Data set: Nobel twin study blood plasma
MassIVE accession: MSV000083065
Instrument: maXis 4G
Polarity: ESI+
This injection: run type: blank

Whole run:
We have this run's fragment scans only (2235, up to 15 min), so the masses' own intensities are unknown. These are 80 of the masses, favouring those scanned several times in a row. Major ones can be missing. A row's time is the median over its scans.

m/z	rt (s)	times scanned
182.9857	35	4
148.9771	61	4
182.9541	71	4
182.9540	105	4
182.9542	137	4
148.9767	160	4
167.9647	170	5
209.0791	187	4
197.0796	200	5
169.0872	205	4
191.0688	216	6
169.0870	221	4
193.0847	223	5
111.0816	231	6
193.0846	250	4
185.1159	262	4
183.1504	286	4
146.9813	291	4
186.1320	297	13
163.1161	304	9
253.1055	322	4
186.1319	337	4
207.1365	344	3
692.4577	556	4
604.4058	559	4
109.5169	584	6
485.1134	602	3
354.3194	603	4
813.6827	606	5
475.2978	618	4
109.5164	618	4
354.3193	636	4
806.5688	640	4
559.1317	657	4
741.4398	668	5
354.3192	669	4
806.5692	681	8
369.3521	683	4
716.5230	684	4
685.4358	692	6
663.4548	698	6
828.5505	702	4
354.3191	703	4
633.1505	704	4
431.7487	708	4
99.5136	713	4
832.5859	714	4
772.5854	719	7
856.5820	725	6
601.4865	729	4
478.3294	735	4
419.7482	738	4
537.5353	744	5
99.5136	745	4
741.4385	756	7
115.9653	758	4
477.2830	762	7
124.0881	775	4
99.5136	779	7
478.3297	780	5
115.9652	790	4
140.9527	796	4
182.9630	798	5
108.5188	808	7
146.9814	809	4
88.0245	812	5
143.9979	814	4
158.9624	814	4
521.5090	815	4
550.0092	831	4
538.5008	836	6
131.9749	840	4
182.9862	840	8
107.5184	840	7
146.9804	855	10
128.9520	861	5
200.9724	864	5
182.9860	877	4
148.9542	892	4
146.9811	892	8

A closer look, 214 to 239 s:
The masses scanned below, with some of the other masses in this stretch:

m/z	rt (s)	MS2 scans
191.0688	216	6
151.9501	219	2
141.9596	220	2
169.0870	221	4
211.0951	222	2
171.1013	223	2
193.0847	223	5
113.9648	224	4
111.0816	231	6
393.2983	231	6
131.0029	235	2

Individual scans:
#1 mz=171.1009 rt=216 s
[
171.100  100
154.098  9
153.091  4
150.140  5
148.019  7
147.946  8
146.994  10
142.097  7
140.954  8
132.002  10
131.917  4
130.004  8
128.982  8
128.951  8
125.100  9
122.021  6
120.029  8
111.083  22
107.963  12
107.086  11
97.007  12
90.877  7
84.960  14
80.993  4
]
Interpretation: Tentative composition C9H15O3+. This scan alone may not settle the call.

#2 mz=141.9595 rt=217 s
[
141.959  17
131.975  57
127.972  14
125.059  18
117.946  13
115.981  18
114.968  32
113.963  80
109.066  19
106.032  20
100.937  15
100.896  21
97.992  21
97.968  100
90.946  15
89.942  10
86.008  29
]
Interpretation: Likely inorganic or metal-containing ion. Estimated probability 0.80.

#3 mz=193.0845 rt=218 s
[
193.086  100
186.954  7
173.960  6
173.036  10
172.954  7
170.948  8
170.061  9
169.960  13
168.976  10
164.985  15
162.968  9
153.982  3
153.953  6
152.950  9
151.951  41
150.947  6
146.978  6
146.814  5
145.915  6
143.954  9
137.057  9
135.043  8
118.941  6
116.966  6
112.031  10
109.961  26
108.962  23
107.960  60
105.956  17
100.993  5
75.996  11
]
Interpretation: Likely inorganic or metal-containing ion. This scan alone may not settle the call. Estimated probability 0.78.

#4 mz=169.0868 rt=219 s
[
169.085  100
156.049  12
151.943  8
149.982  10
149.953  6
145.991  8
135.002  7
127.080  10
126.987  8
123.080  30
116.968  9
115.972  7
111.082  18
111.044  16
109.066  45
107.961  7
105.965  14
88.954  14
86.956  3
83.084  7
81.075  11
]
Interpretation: The ion is C9H13O3+. This scan alone may not settle the call.

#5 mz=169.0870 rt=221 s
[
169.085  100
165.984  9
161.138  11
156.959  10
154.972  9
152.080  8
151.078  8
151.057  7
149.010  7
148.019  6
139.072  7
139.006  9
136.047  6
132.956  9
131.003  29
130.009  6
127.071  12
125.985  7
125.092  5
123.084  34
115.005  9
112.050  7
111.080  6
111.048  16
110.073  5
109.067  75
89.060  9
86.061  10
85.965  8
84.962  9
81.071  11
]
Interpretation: The ion is C9H13O3+. This scan alone may not settle the call. Some main peaks are unassigned, so the spectrum may be mixed.

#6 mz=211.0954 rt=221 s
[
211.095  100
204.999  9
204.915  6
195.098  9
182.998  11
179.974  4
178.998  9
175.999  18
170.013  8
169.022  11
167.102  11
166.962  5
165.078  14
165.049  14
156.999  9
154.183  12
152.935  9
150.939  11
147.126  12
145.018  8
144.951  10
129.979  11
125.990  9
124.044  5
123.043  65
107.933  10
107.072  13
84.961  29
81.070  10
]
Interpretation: Tentative composition C11H15O4+. This scan alone may not settle the call.

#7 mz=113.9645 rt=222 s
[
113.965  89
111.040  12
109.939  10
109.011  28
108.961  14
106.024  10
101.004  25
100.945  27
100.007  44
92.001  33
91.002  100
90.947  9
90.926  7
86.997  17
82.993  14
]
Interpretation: Likely iron adduct ion: FeC2H4NO+. This scan alone may not settle the call. Estimated probability 0.94.

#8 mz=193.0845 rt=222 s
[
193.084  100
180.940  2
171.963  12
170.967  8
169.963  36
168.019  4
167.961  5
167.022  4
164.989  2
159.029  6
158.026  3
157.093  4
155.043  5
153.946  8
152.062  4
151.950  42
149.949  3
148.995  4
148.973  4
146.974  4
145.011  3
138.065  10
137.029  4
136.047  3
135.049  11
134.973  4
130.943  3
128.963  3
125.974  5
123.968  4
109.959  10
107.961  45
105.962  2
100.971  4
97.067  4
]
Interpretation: Likely inorganic or metal-containing ion. Estimated probability 0.80.

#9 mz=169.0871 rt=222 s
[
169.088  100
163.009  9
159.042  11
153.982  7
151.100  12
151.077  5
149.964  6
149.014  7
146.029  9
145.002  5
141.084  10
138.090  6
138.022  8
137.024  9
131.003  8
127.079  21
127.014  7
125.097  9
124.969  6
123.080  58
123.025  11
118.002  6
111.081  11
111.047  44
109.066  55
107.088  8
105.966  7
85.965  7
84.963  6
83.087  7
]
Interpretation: Precursor loses CO2 to 125.097, C2H4O2 to 109.066, C3H2O3 to 83.087.

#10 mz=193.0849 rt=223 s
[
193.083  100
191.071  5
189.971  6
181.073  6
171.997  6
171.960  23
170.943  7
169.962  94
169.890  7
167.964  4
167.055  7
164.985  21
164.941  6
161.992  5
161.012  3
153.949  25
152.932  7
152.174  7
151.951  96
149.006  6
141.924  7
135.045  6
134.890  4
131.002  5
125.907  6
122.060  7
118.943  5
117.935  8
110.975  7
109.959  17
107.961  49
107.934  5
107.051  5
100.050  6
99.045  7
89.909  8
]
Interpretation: Likely inorganic or metal-containing ion. Estimated probability 0.80.

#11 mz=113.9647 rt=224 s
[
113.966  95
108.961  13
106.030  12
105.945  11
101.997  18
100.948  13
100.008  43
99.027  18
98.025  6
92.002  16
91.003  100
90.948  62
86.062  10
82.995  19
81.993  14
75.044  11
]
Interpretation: Likely iron adduct ion: FeC2H4NO+. This scan alone may not settle the call. Estimated probability 0.94.

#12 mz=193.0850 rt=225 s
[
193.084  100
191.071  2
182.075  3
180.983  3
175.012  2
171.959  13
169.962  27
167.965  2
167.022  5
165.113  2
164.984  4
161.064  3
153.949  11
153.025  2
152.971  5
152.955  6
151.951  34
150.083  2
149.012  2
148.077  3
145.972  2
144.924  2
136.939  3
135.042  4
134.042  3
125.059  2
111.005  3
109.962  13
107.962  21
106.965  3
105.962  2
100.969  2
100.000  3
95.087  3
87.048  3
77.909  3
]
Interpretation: Likely inorganic or metal-containing ion. Estimated probability 0.80.

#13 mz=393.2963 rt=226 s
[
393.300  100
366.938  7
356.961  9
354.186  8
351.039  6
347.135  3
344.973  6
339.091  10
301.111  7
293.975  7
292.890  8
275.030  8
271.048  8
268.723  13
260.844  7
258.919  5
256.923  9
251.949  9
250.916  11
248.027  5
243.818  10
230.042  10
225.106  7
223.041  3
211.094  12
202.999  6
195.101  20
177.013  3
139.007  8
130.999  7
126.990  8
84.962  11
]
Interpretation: Tentative composition C22H42NaO4+. Another ion of the same compound would help confirm this.

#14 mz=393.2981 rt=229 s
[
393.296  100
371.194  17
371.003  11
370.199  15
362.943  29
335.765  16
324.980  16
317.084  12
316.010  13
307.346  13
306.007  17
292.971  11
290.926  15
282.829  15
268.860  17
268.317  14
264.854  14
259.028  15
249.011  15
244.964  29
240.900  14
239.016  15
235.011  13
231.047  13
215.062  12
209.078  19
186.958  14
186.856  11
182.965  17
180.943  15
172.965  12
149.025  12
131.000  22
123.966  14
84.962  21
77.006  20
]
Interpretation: Tentative composition C22H42NaO4+. Another ion of the same compound would help confirm this. Some main peaks are unassigned, so the spectrum may be mixed.

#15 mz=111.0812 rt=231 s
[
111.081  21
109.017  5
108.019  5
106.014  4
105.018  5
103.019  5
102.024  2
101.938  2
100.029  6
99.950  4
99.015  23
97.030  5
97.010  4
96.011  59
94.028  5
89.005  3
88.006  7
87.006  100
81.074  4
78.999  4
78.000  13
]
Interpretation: Unassigned.

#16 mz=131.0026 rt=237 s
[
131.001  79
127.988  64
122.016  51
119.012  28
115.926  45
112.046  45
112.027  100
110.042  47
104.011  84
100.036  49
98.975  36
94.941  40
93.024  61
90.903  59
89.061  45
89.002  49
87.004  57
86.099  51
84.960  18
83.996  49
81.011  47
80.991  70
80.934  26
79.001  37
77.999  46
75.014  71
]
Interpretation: Precursor loses CH4O to 98.975, C2H6O to 84.960.

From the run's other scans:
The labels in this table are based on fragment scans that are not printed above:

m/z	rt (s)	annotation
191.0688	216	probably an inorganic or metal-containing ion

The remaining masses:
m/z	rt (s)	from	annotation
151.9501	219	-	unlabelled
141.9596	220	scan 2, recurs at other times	probably an inorganic or metal-containing ion (perhaps background, or a peak's tail)
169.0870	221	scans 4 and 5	probably C9H13O3+
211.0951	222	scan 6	tentatively C11H15O4+
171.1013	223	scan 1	tentatively C9H15O3+
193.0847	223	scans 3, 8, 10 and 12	probably an inorganic or metal-containing ion
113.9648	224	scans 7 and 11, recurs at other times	probably an iron adduct ion (perhaps background, or a peak's tail)
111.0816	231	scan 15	unlabelled
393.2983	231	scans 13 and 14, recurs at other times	tentatively C22H42NaO4+ (perhaps background, or a peak's tail)
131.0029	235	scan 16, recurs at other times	unlabelled (perhaps background, or a peak's tail)